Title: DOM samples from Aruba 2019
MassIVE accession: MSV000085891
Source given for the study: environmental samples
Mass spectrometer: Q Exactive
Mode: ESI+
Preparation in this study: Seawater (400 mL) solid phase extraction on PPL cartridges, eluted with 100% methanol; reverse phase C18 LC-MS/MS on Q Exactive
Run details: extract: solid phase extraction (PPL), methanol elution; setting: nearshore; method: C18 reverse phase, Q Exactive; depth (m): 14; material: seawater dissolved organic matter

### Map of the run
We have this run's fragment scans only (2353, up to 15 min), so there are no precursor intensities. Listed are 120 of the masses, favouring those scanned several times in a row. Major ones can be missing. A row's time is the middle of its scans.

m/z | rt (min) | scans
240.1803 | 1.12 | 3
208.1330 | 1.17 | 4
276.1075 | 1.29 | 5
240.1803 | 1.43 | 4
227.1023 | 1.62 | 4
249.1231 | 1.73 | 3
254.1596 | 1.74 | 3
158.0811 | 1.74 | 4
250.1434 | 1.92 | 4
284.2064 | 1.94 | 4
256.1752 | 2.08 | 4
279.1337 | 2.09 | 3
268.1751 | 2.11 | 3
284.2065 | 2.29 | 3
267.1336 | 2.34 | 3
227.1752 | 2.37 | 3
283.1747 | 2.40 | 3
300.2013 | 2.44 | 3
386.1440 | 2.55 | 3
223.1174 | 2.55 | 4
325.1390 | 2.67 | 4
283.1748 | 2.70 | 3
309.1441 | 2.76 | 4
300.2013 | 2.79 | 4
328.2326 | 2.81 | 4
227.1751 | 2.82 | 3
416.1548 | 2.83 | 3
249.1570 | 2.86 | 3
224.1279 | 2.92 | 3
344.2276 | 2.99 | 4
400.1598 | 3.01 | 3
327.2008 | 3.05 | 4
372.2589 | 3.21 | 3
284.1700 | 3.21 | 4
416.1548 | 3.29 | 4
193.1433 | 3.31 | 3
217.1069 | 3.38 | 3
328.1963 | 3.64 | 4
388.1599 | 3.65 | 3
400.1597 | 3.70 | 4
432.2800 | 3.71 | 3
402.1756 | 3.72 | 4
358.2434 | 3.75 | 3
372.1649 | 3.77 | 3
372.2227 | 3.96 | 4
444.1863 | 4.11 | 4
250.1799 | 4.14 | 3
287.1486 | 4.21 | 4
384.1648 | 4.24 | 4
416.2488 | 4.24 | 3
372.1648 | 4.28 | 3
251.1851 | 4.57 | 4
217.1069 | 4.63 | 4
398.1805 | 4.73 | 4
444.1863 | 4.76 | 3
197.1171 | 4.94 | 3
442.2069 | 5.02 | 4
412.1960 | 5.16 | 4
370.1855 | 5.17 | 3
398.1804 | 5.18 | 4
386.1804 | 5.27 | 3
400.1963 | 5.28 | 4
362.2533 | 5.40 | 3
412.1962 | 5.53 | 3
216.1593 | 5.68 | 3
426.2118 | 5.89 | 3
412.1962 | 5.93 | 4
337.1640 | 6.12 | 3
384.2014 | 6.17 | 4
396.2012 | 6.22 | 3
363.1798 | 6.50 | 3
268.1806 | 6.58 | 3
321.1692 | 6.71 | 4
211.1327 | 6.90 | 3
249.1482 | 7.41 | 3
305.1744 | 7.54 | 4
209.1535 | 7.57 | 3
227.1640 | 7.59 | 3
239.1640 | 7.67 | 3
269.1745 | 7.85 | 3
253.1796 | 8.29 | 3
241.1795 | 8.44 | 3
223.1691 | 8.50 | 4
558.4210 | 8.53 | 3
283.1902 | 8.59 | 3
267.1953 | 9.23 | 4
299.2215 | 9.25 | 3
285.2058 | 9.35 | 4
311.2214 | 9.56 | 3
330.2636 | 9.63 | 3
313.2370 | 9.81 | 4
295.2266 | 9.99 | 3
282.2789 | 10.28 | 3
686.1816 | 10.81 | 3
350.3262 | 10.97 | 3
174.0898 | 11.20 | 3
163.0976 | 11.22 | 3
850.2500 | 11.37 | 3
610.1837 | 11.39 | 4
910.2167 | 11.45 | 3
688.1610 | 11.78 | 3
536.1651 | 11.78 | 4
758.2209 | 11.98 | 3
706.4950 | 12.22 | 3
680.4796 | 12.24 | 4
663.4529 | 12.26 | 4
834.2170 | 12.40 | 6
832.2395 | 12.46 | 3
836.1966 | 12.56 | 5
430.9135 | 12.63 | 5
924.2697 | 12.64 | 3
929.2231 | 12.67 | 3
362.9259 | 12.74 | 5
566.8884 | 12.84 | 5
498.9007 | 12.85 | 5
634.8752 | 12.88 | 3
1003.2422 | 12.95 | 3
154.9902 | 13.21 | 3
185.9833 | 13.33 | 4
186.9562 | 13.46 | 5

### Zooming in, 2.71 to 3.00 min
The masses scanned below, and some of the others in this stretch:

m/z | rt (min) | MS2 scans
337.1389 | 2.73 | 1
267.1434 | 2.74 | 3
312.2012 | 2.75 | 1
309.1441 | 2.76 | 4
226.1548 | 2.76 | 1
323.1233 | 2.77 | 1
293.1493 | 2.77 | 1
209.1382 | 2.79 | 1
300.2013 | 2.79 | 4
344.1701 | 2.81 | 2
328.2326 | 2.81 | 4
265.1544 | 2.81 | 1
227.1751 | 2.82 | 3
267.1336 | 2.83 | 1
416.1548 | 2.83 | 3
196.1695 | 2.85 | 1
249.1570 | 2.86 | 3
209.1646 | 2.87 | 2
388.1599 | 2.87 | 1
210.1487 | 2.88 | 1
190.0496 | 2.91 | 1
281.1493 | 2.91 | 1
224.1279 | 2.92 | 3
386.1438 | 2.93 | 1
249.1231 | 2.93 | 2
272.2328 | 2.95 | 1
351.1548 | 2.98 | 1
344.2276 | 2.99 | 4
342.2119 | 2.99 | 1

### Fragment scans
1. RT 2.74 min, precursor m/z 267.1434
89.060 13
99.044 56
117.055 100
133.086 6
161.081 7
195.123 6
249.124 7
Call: The ion is C11H23O7+. (p = 1.00). Likely class: Carboxylic acids and derivatives.
Assigned peaks: 195.123: C8H19O5+; 161.081: C7H13O4+; 133.086: C6H13O3+; 117.055: C5H9O3+; 99.044: C5H7O2+; 89.060: C4H9O2+

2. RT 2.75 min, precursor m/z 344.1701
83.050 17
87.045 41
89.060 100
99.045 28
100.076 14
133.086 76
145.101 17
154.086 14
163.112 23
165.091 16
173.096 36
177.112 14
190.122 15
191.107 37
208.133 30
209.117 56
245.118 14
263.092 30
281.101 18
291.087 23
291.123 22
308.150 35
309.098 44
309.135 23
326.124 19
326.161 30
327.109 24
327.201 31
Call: The ion is C16H26NO7+. (p = 0.99).
Assigned peaks: 326.161: C16H24NO6+; 308.150: C16H22NO5+; 291.123: C16H19O5+; 263.092: C14H15O5+; 245.118: C15H17O3+; 209.117: C12H17O3+; 208.133: C12H18NO2+; 191.107: C12H15O2+; 177.112: C8H17O4+; 173.096: C12H13O+; 165.091: C10H13O2+; 163.112: C11H15O+; 154.086: C8H12NO2+; 145.101: C11H13+; 133.086: C6H13O3+; 100.076: C5H10NO+; 99.045: C5H7O2+; 89.060: C4H9O2+; 87.045: C4H7O2+; 83.050: C5H7O+

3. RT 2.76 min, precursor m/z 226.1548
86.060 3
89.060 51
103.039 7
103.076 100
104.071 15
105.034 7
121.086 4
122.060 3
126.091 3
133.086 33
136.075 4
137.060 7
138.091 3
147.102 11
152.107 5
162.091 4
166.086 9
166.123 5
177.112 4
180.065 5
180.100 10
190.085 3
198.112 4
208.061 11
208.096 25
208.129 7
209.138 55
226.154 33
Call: Tentative composition C11H20N3O2+. (p = 0.69).
Assigned peaks: 226.154: precursor; 166.123: C10H16NO+; 166.086: C9H12NO2+; 152.107: C9H14NO+; 137.060: C8H9O2+; 105.034: C7H5O+; 104.071: C4H10NO2+; 103.076: C5H11O2+

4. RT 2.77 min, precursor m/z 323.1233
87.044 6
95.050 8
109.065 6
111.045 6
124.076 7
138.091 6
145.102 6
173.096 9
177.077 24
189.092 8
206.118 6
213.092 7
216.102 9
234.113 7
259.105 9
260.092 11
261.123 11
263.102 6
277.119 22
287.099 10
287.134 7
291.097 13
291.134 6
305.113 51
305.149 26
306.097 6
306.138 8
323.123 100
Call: The ion is C15H19N2O6+. (p = 0.99).
Assigned peaks: 323.123: precursor; 306.097: C15H16NO6+; 305.113: C15H17N2O5+; 291.097: C14H15N2O5+; 277.119: C14H17N2O4+; 261.123: C14H17N2O3+; 260.092: C14H14NO4+; 259.105: C11H17NO6+•; 234.113: C13H16NO3+; 216.102: C13H14NO2+; 213.092: C14H13O2+; 206.118: C12H16NO2+; 189.092: C12H13O2+; 173.096: C12H13O+; 145.102: C11H13+; 138.091: C8H12NO+; 124.076: C7H10NO+; 111.045: C6H7O2+; 109.065: C7H9O+; 95.050: C6H7O+; 87.044: C4H7O2+

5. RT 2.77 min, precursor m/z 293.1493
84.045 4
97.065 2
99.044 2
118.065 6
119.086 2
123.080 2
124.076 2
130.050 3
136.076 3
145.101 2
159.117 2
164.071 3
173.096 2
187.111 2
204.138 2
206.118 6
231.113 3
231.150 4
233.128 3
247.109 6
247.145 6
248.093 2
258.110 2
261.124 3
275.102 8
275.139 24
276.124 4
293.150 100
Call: The ion is C15H21N2O4+. (p = 0.99).
Assigned peaks: 293.150: precursor; 276.124: C15H18NO4+; 275.139: C15H19N2O3+; 261.124: C14H17N2O3+; 247.145: C14H19N2O2+; 247.109: C13H15N2O3+; 233.128: C13H17N2O2+; 231.150: C14H19N2O+; 231.113: C13H15N2O2+; 206.118: C12H16NO2+; 204.138: C13H18NO+; 187.111: C13H15O+; 173.096: C12H13O+; 164.071: C9H10NO2+; 159.117: C12H15+; 145.101: C11H13+; 136.076: C8H10NO+; 130.050: C5H8NO3+; 124.076: C7H10NO+; 123.080: C8H11O+; 119.086: C9H11+; 118.065: C8H8N+; 99.044: C5H7O2+; 97.065: C6H9O+; 84.045: C4H6NO+

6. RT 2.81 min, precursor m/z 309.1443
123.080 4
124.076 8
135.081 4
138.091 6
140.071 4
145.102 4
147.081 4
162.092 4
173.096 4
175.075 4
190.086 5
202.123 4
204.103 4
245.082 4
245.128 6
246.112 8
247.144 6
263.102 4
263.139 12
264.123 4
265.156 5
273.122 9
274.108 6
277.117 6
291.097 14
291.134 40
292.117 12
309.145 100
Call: The ion is C15H21N2O5+. (p = 0.99).
Assigned peaks: 309.145: precursor; 291.134: C15H19N2O4+; 274.108: C15H16NO4+; 265.156: C14H21N2O3+; 264.123: C14H18NO4+; 263.139: C14H19N2O3+; 247.144: C14H19N2O2+; 246.112: C14H16NO3+; 204.103: C12H14NO2+; 202.123: C13H16NO+; 190.086: C11H12NO2+; 175.075: C11H11O2+; 173.096: C12H13O+; 162.092: C10H12NO+; 147.081: C10H11O+; 145.102: C11H13+; 140.071: C7H10NO2+; 138.091: C8H12NO+; 135.081: C9H11O+; 124.076: C7H10NO+; 123.080: C8H11O+

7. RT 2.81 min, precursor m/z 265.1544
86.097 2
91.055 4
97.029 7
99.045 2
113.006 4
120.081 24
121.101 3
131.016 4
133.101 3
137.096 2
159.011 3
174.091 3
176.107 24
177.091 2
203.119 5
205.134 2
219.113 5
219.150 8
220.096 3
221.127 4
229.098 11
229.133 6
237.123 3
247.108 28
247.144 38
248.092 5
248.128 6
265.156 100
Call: Ion C14H21N2O3+, likely [M+H]+ of C14H20N2O3; structure open. (p = 0.93). Likely class: Carboxylic acids and derivatives.
Assigned peaks: 265.156: precursor; 248.128: C14H18NO3+; 247.144: C14H19N2O2+; 229.133: C14H17N2O+; 220.096: C12H14NO3+; 219.150: C13H19N2O+; 219.113: C12H15N2O2+; 205.134: C12H17N2O+; 203.119: C12H15N2O+; 177.091: C11H13O2+; 176.107: C11H14NO+; 174.091: C11H12NO+; 137.096: C9H13O+; 133.101: C10H13+; 121.101: C9H13+; 120.081: C8H10N+; 99.045: C5H7O2+; 97.029: C5H5O2+; 91.055: C7H7+; 86.097: C5H12N+

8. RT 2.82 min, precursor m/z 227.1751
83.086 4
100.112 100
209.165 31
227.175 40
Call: The ion is C12H23N2O2+. (p = 1.00).
Assigned peaks: 227.175: precursor; 209.165: C12H21N2O+; 100.112: C6H14N+; 83.086: C6H11+

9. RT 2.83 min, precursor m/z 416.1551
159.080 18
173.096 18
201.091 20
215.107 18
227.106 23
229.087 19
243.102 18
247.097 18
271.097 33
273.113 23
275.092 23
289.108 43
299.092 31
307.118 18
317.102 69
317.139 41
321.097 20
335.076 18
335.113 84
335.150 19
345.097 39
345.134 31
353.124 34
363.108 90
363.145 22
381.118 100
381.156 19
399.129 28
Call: Ion C18H26NO10+, likely [M+NH4]+ of C18H22O10; structure open. (p = 0.96).
Assigned peaks: 399.129: C18H23O10+; 381.118: C18H21O9+; 363.108: C18H19O8+; 353.124: C17H21O8+; 345.097: C18H17O7+; 335.113: C17H19O7+; 335.076: C16H15O8+; 321.097: C16H17O7+; 317.102: C17H17O6+; 307.118: C16H19O6+; 299.092: C17H15O5+; 289.108: C16H17O5+; 275.092: C15H15O5+; 273.113: C16H17O4+; 271.097: C16H15O4+; 247.097: C14H15O4+; 243.102: C15H15O3+; 227.106: C15H15O2+; 215.107: C14H15O2+; 201.091: C13H13O2+; 173.096: C12H13O+; 159.080: C11H11O+

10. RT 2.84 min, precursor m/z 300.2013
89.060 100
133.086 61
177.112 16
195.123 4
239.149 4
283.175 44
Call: Hexaethylene glycol, OCCOCCOCCOCCOCCOCCO; C12H26O7, [M+NH4]+. No standard was run. (p = 0.95). Likely class: Organooxygen compounds.
Possible structures for C12H26O7 [M+NH4]+ (probability): Hexaethylene glycol, OCCOCCOCCOCCOCCOCCO, p=95%; none of these, p=5%
Assigned peaks: 283.175: C12H27O7+; 133.086: C6H13O3+; 89.060: C4H9O2+

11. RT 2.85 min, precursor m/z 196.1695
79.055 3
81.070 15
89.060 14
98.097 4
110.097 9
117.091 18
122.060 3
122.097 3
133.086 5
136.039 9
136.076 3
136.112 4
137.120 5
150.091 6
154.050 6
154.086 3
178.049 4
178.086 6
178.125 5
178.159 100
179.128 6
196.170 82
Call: Ion C12H22NO+, likely [M+H]+ of C12H21NO; structure open. (p = 0.79).
Assigned peaks: 196.170: precursor; 178.159: C12H20N+; 110.097: C7H12N+; 81.070: C6H9+

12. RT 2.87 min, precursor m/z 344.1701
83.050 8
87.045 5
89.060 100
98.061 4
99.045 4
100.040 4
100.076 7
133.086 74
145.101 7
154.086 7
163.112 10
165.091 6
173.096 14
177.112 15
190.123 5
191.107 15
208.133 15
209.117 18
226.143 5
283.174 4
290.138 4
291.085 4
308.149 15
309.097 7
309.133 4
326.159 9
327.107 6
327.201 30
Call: The ion is C16H26NO7+. (p = 0.98).
Assigned peaks: 326.159: C16H24NO6+; 308.149: C16H22NO5+; 226.143: C12H20NO3+; 209.117: C12H17O3+; 208.133: C12H18NO2+; 191.107: C12H15O2+; 190.123: C12H16NO+; 177.112: C8H17O4+; 173.096: C12H13O+; 165.091: C10H13O2+; 163.112: C11H15O+; 154.086: C8H12NO2+; 145.101: C11H13+; 133.086: C6H13O3+; 99.045: C5H7O2+; 89.060: C4H9O2+; 87.045: C4H7O2+; 83.050: C5H7O+

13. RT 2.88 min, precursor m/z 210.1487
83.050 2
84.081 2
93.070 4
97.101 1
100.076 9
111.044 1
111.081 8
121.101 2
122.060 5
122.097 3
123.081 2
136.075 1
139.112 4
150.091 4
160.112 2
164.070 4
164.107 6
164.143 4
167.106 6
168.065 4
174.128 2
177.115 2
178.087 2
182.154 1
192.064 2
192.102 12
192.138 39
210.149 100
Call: The ion is C12H20NO2+. (p = 0.98).
Assigned peaks: 210.149: precursor; 192.138: C12H18NO+; 174.128: C12H16N+; 167.106: C10H15O2+; 164.143: C11H18N+; 164.107: C10H14NO+; 160.112: C11H14N+; 150.091: C9H12NO+; 139.112: C9H15O+; 123.081: C8H11O+; 122.097: C8H12N+; 122.060: C7H8NO+; 121.101: C9H13+; 111.081: C7H11O+; 100.076: C5H10NO+; 93.070: C7H9+; 84.081: C5H10N+; 83.050: C5H7O+

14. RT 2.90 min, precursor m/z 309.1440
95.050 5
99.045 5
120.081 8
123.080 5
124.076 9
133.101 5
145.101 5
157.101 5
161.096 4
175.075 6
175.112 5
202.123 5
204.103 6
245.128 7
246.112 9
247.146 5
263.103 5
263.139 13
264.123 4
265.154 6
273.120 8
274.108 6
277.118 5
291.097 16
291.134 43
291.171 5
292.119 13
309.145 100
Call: The ion is C15H21N2O5+. (p = 0.99).
Assigned peaks: 309.145: precursor; 292.119: C15H18NO5+; 291.134: C15H19N2O4+; 277.118: C14H17N2O4+; 274.108: C15H16NO4+; 264.123: C14H18NO4+; 263.139: C14H19N2O3+; 263.103: C13H15N2O4+; 246.112: C14H16NO3+; 204.103: C12H14NO2+; 202.123: C13H16NO+; 175.112: C12H15O+; 175.075: C11H11O2+; 161.096: C11H13O+; 157.101: C12H13+; 145.101: C11H13+; 133.101: C10H13+; 124.076: C7H10NO+; 123.080: C8H11O+; 120.081: C8H10N+; 99.045: C5H7O2+; 95.050: C6H7O+

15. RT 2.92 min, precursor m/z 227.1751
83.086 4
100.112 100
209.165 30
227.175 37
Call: The ion is C12H23N2O2+. (p = 1.00).
Assigned peaks: 227.175: precursor; 209.165: C12H21N2O+; 100.112: C6H14N+; 83.086: C6H11+

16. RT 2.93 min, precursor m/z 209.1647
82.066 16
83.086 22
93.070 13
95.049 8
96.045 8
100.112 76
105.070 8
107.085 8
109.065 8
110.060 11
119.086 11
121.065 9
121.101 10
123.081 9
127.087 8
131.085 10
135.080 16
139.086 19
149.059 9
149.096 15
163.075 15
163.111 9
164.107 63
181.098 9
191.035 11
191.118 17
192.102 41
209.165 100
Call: The ion is C12H21N2O+. (p = 0.96).
Assigned peaks: 209.165: precursor; 164.107: C10H14NO+; 149.096: C10H13O+; 139.086: C7H11N2O+; 135.080: C9H11O+; 131.085: C10H11+; 127.087: C6H11N2O+; 123.081: C8H11O+; 121.101: C9H13+; 121.065: C8H9O+; 119.086: C9H11+; 110.060: C6H8NO+; 109.065: C7H9O+; 107.085: C8H11+; 105.070: C8H9+; 100.112: C6H14N+; 96.045: C5H6NO+; 95.049: C6H7O+; 93.070: C7H9+; 83.086: C6H11+; 82.066: C5H8N+

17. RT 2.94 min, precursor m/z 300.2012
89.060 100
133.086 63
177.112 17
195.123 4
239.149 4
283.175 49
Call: Hexaethylene glycol, OCCOCCOCCOCCOCCOCCO; C12H26O7, [M+NH4]+. No standard was run. (p = 0.95).
Possible structures for C12H26O7 [M+NH4]+ (probability): Hexaethylene glycol, OCCOCCOCCOCCOCCOCCO, p=95%; none of these, p=5%
Assigned peaks: 283.175: C12H27O7+; 195.123: C8H19O5+; 133.086: C6H13O3+; 89.060: C4H9O2+

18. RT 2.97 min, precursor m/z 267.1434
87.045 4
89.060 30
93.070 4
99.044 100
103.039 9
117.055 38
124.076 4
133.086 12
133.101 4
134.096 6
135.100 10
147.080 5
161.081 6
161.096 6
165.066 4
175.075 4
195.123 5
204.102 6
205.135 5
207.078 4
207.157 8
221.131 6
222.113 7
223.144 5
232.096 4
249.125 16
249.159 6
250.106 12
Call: Ion C11H23O7+, likely [M+H]+ of C11H22O7; structure open. (p = 0.94).
Assigned peaks: 195.123: C8H19O5+; 161.081: C7H13O4+; 147.080: C10H11O+; 133.086: C6H13O3+; 117.055: C5H9O3+; 103.039: C4H7O3+; 99.044: C5H7O2+; 89.060: C4H9O2+

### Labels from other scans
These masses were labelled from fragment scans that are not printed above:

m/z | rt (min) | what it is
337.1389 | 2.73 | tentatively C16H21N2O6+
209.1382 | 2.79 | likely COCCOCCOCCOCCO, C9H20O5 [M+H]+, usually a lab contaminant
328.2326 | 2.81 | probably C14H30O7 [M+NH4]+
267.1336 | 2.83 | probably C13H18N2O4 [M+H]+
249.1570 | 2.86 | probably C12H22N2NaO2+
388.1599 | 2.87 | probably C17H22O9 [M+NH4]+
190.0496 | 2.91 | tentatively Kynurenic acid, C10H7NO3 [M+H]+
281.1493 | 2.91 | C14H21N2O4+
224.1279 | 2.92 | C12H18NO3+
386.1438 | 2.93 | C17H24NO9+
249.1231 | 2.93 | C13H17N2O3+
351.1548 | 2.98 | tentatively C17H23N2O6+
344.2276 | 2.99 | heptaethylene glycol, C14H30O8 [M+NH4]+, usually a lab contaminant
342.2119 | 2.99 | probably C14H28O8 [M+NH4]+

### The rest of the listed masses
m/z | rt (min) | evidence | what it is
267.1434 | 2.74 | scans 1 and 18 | probably C11H22O7 [M+H]+
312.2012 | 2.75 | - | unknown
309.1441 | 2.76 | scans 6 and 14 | C15H21N2O5+
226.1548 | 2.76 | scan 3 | tentatively C11H20N3O2+
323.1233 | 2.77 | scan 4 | C15H19N2O6+
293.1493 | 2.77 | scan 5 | C15H21N2O4+
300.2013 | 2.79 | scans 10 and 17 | Hexaethylene glycol, C12H26O7 [M+NH4]+, usually a lab contaminant
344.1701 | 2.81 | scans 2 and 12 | C16H26NO7+
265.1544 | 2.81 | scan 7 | probably C14H20N2O3 [M+H]+
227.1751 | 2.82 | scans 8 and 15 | C12H23N2O2+
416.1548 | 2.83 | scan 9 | probably C18H22O10 [M+NH4]+
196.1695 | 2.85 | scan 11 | probably C12H21NO [M+H]+
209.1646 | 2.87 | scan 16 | C12H21N2O+
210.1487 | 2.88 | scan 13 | C12H20NO2+
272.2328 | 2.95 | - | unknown